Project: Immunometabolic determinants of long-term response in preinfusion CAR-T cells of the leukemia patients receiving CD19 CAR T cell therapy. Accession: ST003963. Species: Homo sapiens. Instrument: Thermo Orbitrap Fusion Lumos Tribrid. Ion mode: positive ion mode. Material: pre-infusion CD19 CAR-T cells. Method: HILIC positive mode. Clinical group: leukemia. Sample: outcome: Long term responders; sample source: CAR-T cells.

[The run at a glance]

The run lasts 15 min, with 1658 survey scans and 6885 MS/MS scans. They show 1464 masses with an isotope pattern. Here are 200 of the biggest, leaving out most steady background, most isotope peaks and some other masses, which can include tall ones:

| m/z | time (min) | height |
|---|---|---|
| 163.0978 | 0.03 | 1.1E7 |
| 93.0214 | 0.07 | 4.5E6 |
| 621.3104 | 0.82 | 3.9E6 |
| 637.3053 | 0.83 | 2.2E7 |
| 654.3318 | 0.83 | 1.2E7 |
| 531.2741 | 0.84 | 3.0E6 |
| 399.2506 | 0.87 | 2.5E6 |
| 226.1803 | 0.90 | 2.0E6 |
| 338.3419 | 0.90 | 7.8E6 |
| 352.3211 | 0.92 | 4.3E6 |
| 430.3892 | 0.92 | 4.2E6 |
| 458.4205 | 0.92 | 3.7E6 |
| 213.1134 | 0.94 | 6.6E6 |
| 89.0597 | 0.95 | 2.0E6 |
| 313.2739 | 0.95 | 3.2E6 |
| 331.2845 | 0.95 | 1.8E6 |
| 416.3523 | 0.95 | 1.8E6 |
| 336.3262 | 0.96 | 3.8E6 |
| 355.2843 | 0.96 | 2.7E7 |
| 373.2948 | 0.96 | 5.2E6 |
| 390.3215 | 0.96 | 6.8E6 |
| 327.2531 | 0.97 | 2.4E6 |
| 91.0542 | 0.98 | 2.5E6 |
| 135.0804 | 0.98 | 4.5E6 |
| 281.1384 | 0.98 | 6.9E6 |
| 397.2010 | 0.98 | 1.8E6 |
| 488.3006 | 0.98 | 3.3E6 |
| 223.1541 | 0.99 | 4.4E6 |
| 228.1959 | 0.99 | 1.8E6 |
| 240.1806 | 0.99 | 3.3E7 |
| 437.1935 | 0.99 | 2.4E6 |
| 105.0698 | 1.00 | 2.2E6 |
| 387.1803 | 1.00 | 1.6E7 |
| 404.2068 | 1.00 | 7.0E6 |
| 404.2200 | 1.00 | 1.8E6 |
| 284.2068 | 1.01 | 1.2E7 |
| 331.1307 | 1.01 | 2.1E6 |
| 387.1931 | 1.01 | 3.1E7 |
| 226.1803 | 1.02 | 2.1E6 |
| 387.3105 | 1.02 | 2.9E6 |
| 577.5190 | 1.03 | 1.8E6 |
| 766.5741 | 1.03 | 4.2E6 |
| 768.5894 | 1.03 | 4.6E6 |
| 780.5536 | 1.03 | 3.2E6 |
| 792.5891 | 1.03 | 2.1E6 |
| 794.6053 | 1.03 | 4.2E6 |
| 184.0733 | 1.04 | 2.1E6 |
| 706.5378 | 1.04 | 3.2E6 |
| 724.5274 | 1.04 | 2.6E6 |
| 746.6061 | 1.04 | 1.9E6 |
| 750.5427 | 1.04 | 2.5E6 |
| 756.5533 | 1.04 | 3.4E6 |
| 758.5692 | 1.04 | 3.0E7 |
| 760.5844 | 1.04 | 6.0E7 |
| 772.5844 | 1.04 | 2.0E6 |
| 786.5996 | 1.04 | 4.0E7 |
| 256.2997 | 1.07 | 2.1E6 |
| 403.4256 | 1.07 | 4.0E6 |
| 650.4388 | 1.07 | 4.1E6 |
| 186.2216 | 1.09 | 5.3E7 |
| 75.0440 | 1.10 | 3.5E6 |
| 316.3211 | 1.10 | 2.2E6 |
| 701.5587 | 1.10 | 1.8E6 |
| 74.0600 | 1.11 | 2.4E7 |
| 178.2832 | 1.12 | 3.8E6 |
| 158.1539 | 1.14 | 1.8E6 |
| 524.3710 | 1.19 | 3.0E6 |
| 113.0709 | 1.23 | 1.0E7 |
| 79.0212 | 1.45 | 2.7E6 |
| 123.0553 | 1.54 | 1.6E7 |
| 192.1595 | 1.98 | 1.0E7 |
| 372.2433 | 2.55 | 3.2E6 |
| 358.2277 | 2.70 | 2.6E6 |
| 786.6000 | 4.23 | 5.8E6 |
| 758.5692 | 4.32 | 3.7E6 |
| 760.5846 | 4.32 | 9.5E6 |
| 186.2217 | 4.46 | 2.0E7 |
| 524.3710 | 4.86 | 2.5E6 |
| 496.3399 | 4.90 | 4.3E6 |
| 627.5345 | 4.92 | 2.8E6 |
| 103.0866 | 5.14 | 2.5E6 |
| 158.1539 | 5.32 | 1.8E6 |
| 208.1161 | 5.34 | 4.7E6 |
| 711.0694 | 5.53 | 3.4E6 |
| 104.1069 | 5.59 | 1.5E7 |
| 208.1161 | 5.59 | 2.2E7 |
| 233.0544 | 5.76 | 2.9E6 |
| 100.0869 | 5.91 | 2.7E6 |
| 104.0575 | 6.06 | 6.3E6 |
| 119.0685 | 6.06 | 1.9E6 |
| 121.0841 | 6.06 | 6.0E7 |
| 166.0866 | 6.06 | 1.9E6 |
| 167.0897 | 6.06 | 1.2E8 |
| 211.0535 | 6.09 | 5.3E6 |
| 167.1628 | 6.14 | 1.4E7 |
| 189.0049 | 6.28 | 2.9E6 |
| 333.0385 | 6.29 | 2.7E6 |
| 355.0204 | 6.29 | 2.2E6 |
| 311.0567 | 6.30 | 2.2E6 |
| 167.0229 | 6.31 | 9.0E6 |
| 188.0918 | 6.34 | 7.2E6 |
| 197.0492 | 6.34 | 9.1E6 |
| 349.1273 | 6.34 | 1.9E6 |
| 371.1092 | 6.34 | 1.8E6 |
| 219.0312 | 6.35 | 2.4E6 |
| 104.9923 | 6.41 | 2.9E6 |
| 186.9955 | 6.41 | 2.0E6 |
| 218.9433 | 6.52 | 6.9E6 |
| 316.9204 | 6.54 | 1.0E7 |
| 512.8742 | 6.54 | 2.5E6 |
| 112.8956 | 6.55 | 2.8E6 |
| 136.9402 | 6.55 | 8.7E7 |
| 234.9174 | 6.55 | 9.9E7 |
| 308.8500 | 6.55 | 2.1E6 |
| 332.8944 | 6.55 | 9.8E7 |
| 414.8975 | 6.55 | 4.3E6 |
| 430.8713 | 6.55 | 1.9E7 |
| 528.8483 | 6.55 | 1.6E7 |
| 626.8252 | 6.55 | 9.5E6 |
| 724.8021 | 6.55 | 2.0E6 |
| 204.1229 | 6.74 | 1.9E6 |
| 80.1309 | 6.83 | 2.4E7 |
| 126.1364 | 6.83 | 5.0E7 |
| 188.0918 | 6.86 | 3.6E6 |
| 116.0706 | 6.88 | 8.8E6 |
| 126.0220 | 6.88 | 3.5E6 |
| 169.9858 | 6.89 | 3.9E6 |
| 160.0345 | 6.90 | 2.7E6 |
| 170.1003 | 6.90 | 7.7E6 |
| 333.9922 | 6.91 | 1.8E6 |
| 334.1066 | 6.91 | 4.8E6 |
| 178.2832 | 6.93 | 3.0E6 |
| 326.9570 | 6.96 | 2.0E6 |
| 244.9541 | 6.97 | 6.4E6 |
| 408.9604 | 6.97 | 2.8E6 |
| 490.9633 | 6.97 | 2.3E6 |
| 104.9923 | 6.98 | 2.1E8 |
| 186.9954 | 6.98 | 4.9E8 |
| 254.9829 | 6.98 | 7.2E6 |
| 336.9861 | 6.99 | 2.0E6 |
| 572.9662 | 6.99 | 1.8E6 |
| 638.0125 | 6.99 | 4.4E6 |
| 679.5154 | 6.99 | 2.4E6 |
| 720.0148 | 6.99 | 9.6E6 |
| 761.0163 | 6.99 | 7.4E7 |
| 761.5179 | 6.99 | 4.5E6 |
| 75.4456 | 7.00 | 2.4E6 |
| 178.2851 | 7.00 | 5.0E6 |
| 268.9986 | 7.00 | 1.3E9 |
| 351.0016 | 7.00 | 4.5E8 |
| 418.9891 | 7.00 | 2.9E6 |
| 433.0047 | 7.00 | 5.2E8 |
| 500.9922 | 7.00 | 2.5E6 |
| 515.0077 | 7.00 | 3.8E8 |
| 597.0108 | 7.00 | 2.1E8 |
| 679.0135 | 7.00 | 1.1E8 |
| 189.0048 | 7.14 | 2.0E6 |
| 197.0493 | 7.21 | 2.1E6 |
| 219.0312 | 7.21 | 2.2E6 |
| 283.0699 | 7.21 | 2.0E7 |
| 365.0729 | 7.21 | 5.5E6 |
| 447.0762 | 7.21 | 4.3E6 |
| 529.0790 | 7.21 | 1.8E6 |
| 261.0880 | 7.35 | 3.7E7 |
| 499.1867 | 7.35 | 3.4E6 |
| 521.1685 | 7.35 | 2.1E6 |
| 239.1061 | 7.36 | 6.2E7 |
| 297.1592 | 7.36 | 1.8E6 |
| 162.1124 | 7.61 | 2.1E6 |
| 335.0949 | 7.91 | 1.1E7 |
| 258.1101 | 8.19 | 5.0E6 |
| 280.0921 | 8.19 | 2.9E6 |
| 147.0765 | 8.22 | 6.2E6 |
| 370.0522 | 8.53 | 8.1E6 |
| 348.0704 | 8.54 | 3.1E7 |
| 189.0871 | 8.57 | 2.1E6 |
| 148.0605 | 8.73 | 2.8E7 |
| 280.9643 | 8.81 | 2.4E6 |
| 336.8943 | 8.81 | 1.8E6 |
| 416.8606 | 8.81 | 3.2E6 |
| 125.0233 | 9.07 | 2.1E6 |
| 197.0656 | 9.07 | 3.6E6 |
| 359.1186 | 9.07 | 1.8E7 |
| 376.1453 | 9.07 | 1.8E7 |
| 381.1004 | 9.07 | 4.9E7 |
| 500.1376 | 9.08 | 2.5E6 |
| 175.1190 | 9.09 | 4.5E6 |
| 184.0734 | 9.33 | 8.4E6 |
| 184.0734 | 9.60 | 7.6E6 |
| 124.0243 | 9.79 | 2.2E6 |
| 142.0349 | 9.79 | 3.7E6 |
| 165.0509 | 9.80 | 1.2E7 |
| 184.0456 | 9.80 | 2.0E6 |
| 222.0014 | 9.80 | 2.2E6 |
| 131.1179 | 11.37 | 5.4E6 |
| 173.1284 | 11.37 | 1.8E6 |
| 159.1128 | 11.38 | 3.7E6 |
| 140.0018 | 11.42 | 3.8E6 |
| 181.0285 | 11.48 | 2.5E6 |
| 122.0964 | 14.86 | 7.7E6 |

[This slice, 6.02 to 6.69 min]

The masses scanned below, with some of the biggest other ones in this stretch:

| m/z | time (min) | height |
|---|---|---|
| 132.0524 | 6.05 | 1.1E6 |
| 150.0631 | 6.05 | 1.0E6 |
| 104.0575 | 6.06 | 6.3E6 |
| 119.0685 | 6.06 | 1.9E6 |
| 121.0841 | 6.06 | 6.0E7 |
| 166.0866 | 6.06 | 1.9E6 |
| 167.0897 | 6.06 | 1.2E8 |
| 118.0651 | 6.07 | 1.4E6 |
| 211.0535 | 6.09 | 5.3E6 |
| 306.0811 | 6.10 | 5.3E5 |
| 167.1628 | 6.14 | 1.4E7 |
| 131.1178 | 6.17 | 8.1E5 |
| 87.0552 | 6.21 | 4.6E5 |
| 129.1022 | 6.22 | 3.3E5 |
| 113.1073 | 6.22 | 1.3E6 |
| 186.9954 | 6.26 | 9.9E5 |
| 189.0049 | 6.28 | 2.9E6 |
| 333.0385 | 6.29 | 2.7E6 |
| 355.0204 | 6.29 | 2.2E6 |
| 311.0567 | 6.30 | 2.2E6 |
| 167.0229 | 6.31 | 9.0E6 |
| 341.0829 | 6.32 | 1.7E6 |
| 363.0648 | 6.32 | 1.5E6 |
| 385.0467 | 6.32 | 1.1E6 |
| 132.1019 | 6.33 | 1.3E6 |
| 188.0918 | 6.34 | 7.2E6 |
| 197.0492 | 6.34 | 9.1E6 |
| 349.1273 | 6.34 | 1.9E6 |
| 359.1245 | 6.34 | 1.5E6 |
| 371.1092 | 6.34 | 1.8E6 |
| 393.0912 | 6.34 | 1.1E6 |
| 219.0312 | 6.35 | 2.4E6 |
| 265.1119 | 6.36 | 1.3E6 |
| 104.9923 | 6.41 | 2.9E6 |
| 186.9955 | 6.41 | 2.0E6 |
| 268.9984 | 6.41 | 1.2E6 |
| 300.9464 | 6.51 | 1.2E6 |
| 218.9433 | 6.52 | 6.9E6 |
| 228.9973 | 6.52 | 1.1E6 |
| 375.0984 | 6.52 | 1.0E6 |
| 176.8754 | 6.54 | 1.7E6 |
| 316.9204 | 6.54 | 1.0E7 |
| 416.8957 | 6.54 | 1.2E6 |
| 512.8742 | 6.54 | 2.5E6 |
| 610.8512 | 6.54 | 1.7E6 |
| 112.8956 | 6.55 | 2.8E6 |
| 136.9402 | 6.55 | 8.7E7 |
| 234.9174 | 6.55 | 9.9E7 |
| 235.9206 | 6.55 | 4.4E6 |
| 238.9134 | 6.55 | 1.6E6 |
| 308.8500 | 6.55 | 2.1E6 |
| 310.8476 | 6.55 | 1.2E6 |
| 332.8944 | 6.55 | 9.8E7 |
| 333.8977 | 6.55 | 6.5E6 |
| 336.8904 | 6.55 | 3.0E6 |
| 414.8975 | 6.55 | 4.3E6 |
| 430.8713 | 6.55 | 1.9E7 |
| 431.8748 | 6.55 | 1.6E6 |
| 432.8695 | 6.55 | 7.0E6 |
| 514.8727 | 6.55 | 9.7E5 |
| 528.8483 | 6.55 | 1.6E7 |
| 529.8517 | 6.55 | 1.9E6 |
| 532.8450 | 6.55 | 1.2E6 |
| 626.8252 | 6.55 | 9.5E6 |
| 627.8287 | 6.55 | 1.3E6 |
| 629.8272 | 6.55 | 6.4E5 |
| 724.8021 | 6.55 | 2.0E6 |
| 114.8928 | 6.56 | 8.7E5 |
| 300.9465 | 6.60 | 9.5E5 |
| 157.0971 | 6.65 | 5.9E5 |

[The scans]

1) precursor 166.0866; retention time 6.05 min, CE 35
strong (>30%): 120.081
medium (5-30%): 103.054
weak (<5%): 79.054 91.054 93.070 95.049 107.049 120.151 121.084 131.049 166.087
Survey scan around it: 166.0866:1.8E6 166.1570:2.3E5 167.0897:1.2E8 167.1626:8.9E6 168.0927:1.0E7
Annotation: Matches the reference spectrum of Phenylalanine. Formula C9H11NO2, ion [M+H]+, structure NC(Cc1ccccc1)C(=O)O.
Peak formulas, by exact mass: 166.087 precursor | 131.049 C9H7O+ (H2O + NH3 lost) | 120.081 C8H10N+ (CH2O2 lost) | 107.049 C7H7O+ (C2H5NO lost) | 103.054 C8H7+ (CH5NO2 lost) | 93.070 C7H9+ (C2H3NO2 lost) | 91.054 C7H7+ (C2H5NO2 lost) | 79.054 C6H7+ (C3H5NO2 lost)

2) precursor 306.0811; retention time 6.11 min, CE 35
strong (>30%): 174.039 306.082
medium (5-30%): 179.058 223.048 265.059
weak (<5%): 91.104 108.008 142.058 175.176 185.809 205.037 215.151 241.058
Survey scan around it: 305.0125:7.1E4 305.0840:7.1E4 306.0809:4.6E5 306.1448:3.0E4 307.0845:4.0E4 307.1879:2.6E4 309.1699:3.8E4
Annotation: C10H13N5NaO5+; most likely C10H13N5O5 as [M+Na]+. No structure assigned. Estimated probability 0.93. Likely class: Purine nucleosides. This ion alone may not settle the call.
Peak formulas, by exact mass: 306.082 precursor | 174.039 C5H5N5NaO+

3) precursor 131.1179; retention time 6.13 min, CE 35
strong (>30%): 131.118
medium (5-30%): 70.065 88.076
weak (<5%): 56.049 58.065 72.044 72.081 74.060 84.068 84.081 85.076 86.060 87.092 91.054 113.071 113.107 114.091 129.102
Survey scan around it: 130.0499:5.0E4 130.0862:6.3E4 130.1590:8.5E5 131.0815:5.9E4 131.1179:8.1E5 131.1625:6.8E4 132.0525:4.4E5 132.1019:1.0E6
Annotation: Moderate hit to 1-Piperazineethanol, C1CN(CCO)CCN1; C6H14N2O as [M+H]+. The formula is firmer than the structure.
Peak formulas, by exact mass: 131.118 precursor | 113.107 C6H13N2+ (H2O lost) | 88.076 C4H10NO+ (C2H5N lost) | 84.081 C5H10N+ (CH5NO lost) | 70.065 C4H8N+ (C2H7NO lost) | 58.065 C3H8N+ (C3H7NO lost) | 56.049 C3H6N+ (C3H9NO lost)

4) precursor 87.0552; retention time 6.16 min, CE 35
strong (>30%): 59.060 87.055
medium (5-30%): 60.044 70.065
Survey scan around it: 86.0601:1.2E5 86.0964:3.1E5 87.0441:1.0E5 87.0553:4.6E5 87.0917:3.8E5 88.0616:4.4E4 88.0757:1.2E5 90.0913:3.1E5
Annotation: C3H7N2O+; most likely C3H6N2O as [M+H]+. No structure assigned. Estimated probability 0.94.
Chance of each structure for C3H6N2O [M+H]+: N-methanimidoyl-N-methylformamide, CN(C=N)C=O (29%) | 3-aminoazetidin-2-one, NC1CNC1=O (7%) | N-(methyliminomethyl)formamide, CN=CNC=O (5%) | something else (59%)
Peak formulas, by exact mass: 87.055 precursor | 60.044 C2H6NO+ (HCN lost) | 59.060 C2H7N2+ (CO lost)

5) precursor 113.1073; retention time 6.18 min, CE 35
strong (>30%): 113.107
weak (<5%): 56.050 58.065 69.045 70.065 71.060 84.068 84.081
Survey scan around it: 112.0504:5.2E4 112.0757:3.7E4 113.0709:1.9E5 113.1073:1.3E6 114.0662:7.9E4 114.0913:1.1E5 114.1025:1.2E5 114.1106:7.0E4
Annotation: [M+H]+ of 1,4-Diazabicyclo[2.2.2]octane (C6H12N2); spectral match. C1CN2CCN1CC2.
Peak formulas, by exact mass: 113.107 precursor | 84.081 C5H10N+ (CH3N lost) | 70.065 C4H8N+ (C2H5N lost) | 58.065 C3H8N+ (C3H5N lost) | 56.050 C3H6N+ (C3H7N lost)

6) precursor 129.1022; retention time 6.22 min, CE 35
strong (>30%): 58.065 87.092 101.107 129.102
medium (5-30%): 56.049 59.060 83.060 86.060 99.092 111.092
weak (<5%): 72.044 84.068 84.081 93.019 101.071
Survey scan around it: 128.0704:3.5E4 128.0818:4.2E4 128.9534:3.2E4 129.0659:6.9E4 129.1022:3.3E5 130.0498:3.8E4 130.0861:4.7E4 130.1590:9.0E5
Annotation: Composition C6H13N2O+; not identified further. Estimated probability 1.00.
Peak formulas, by exact mass: 129.102 precursor | 111.092 C6H11N2+ (H2O lost) | 101.107 C5H13N2+ (CO lost) | 99.092 C5H11N2+ (CH2O lost) | 87.092 C4H11N2+ (C2H2O lost) | 86.060 C4H8NO+ (C2H5N lost) | 84.081 C5H10N+ (CH3NO lost) | 83.060 C4H7N2+ (C2H6O lost) | 72.044 C3H6NO+ (C3H7N lost) | 59.060 C2H7N2+ (C4H6O lost) | 58.065 C3H8N+ (C3H5NO lost) | 56.049 C3H6N+ (C3H7NO lost)

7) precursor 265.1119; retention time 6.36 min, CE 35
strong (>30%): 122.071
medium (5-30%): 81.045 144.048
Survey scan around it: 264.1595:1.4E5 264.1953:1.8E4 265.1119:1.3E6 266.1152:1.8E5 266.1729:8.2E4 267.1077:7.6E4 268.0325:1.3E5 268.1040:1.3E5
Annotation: Composition C12H17N4OS+; not identified further. Estimated probability 1.00. Likely class: Diazines.
Peak formulas, by exact mass: 144.048 C6H10NOS+ | 122.071 C6H8N3+ | 81.045 C4H5N2+

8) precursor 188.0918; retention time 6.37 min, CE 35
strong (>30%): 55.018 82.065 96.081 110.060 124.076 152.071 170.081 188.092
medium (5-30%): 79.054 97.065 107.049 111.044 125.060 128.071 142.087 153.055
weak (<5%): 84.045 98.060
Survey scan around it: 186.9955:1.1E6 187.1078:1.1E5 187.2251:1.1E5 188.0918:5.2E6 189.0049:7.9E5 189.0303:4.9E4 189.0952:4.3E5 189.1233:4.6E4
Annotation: C8H14NO4+; most likely C8H13NO4 as [M+H]+. No structure assigned. Estimated probability 0.73.
Chance of each structure for C8H13NO4 [M+H]+: N=C(CCCC(=O)O)CCC(=O)O (in silico) (11%) | something else (89%)
Peak formulas, by exact mass: 188.092 precursor | 170.081 C8H12NO3+ (H2O lost) | 153.055 C8H9O3+ (H2O + NH3 lost) | 152.071 C8H10NO2+ (2 H2O lost) | 142.087 C7H12NO2+ (CH2O2 lost) | 128.071 C6H10NO2+ (C2H4O2 lost) | 125.060 C7H9O2+ (CH5NO2 lost) | 124.076 C7H10NO+ (CH2O2 + H2O lost) | 111.044 C6H7O2+ (C2H7NO2 lost) | 110.060 C6H8NO+ (C2H6O3 lost) | 107.049 C7H7O+ | 98.060 C5H8NO+ (C3H6O3 lost) | 97.065 C6H9O+ (C2H5NO3 lost) | 96.081 C6H10N+ (C2H4O4 lost) | 82.065 C5H8N+ | 79.054 C6H7+ | 55.018 C3H3O+

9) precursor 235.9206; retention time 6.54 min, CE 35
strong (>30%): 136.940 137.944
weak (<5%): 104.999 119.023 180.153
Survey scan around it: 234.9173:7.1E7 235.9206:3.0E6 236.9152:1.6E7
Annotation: Reads as inorganic or metal-containing ion. Estimated probability 0.65.

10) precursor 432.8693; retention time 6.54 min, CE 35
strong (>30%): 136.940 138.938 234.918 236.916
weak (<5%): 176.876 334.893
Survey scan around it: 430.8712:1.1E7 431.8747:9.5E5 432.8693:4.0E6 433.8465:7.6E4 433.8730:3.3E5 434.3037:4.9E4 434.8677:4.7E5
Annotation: Reads as inorganic or metal-containing ion. Estimated probability 0.80.

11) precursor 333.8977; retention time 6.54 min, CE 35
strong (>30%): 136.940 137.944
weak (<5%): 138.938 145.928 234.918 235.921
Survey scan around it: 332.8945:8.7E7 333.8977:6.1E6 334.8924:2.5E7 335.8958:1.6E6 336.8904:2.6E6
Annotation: Reads as inorganic or metal-containing ion. Estimated probability 0.80.

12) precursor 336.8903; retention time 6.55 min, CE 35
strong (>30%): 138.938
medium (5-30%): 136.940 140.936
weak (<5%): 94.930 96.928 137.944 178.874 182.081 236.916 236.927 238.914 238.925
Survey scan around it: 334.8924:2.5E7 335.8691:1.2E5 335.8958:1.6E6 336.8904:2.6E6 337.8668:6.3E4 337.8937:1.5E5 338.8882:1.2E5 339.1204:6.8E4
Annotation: Reads as inorganic or metal-containing ion. Estimated probability 0.80.

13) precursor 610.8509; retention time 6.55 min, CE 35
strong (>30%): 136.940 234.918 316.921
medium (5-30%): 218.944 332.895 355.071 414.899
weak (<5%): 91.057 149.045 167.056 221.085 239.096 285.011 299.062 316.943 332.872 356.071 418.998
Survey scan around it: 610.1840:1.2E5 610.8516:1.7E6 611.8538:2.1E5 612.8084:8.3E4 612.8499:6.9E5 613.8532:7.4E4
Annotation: Reads as inorganic or metal-containing ion. Estimated probability 0.80.

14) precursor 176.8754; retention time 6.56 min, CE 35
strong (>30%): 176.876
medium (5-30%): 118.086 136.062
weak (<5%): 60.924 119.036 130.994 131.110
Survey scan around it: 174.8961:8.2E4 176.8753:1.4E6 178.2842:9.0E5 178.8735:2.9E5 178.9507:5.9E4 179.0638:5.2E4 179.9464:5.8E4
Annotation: No formula scored well. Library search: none.

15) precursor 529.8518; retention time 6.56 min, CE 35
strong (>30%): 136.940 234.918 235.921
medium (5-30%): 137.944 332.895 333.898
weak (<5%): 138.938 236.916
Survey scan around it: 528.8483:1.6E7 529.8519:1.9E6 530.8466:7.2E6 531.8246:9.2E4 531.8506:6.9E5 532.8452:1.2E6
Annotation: Reads as inorganic or metal-containing ion. Estimated probability 0.80.

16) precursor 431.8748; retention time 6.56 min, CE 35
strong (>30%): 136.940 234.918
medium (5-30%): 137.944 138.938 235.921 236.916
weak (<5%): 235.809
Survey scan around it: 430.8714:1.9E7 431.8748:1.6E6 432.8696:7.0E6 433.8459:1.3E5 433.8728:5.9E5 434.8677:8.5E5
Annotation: Reads as inorganic or metal-containing ion. Estimated probability 0.80.

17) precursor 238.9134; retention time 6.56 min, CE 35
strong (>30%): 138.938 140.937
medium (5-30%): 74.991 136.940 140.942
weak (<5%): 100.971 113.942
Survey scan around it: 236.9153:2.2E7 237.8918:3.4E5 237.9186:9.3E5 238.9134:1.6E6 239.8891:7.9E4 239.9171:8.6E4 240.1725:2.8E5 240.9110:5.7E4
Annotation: Reads as inorganic or metal-containing ion. Estimated probability 0.80.

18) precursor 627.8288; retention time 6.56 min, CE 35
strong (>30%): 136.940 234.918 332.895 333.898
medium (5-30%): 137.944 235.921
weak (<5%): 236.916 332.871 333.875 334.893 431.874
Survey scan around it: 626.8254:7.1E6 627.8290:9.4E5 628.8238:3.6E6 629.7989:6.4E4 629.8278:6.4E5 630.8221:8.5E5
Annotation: Reads as inorganic or metal-containing ion. Estimated probability 0.80.

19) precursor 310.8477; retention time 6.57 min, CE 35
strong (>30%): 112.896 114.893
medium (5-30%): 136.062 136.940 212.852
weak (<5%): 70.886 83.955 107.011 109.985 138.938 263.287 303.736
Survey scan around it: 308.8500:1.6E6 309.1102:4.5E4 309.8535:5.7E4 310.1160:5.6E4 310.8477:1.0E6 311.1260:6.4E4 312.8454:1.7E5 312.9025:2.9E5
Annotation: Reads as inorganic or metal-containing ion. Estimated probability 0.80.

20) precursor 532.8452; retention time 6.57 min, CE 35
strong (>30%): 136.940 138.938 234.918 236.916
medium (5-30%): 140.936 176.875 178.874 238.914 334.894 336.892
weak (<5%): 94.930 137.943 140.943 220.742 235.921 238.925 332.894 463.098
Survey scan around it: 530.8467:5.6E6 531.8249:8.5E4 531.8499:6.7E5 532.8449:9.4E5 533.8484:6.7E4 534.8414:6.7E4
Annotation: Reads as inorganic or metal-containing ion. Estimated probability 0.80.

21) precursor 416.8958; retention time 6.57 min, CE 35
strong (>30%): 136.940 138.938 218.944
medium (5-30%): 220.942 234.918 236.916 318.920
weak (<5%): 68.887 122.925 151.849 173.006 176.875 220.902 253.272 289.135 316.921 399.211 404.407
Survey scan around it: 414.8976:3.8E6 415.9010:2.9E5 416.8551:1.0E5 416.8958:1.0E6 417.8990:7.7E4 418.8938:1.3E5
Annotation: Reads as inorganic or metal-containing ion. Estimated probability 0.80.

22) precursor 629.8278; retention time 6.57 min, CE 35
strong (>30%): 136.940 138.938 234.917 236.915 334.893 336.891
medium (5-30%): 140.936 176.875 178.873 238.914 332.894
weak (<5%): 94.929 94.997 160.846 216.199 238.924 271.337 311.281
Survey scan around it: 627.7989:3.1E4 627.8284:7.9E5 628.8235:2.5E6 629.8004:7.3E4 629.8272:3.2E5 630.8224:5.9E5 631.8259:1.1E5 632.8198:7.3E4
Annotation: Reads as inorganic or metal-containing ion. Estimated probability 0.80.

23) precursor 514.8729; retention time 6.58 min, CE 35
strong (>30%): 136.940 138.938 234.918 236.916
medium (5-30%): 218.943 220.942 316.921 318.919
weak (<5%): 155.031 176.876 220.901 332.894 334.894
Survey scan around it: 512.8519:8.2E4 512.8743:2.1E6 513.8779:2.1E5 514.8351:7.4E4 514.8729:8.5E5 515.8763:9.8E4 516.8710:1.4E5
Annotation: Reads as inorganic or metal-containing ion. Estimated probability 0.80.

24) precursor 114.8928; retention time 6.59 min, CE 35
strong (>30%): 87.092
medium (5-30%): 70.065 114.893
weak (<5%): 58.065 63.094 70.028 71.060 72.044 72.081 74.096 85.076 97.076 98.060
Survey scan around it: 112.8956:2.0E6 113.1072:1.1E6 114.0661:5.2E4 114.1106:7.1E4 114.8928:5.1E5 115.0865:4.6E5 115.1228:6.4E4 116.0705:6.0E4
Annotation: No formula scored well. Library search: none. The spectrum may be mixed.

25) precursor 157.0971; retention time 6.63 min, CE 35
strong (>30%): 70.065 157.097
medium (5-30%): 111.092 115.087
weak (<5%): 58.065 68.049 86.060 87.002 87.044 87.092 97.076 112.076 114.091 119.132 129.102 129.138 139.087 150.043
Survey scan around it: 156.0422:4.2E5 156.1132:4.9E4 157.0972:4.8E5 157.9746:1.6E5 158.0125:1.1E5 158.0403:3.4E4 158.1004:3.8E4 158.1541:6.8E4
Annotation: C7H13N2O2+; most likely C7H12N2O2 as [M+H]+. No structure assigned. Estimated probability 0.89. Likely class: Carboxylic acids and derivatives.
Chance of each structure for C7H12N2O2 [M+H]+: 4-Homoectoine, CC1=NCCCC(C(=O)O)N1 (18%) | something else (82%)
Peak formulas, by exact mass: 157.097 precursor | 115.087 C5H11N2O+ (C2H2O lost) | 111.092 C6H11N2+ (CH2O2 lost) | 70.065 C4H8N+ (C3H5NO2 lost)

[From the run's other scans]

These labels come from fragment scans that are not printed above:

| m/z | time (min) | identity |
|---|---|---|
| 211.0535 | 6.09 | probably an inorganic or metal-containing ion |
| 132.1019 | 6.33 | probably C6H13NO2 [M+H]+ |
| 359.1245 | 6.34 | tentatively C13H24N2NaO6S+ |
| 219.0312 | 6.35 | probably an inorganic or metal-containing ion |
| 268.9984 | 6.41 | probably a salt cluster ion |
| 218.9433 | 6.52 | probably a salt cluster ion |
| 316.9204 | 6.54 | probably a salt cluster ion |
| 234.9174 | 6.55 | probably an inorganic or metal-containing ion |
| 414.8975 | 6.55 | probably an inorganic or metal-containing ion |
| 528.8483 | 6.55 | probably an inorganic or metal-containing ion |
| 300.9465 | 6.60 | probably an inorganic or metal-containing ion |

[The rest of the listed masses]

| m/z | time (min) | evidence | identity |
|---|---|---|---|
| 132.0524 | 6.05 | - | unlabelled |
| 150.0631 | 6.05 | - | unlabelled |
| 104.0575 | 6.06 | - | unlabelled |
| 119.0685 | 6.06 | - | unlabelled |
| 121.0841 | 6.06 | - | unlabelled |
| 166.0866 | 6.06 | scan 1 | putatively Phenylalanine, C9H11NO2 [M+H]+ |
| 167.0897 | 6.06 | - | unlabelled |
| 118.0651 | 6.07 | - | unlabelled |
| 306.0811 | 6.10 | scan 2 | probably C10H13N5O5 [M+Na]+ |
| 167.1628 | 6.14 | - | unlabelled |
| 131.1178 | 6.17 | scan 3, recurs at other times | tentatively 1-Piperazineethanol or an isomer, C6H14N2O [M+H]+, usually a lab contaminant (perhaps background, or a peak's tail) |
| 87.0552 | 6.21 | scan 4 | probably C3H6N2O [M+H]+ |
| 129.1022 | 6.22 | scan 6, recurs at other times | C6H13N2O+ (perhaps background, or a peak's tail) |
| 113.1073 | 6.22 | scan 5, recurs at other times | putatively 1,4-Diazabicyclo[2.2.2]octane, C6H12N2 [M+H]+, usually a lab contaminant (perhaps background, or a peak's tail) |
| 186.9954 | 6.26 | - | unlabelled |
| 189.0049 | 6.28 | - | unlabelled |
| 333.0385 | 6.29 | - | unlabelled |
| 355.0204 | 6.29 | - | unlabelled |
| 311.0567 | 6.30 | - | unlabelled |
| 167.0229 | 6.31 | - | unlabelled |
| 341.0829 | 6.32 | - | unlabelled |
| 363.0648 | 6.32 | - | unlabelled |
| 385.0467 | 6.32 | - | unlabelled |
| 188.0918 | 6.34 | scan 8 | probably C8H13NO4 [M+H]+ |
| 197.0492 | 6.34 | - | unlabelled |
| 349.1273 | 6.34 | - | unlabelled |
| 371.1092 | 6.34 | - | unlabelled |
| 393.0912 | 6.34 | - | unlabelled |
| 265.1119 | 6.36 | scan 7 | C12H17N4OS+ |
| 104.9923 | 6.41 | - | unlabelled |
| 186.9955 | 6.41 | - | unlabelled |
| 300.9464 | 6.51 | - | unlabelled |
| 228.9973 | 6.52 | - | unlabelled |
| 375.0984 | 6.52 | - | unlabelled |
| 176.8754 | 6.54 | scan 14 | unlabelled |
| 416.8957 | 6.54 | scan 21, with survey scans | probably an isotope peak of 414.8975 |
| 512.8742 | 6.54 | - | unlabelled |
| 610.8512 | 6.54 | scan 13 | probably an inorganic or metal-containing ion |
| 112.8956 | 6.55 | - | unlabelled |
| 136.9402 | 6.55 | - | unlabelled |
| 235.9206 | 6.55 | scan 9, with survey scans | probably an isotope peak of 234.9174 |
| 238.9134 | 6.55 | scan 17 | probably an inorganic or metal-containing ion |
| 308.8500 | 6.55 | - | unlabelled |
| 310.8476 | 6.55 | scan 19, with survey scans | probably an isotope peak of 308.8500 |
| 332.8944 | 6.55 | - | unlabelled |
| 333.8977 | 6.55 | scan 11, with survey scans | probably an isotope peak of 332.8944 |
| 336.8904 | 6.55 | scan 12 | probably an inorganic or metal-containing ion |
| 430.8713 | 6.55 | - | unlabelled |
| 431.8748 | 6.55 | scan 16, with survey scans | probably an isotope peak of 430.8713 |
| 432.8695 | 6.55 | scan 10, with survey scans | probably an isotope peak of 430.8713 |
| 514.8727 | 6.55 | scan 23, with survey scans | probably an isotope peak of 512.8742 |
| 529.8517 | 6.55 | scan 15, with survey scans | probably an isotope peak of 528.8483 |
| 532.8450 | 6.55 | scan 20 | probably an inorganic or metal-containing ion |
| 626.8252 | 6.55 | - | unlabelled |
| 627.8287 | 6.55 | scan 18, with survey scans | probably an isotope peak of 626.8252 |
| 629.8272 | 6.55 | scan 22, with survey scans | probably an isotope peak of 626.8252 |
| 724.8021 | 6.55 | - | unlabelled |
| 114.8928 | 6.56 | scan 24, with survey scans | probably an isotope peak of 112.8956 |
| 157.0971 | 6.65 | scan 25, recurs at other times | probably C7H12N2O2 [M+H]+ (perhaps background, or a peak's tail) |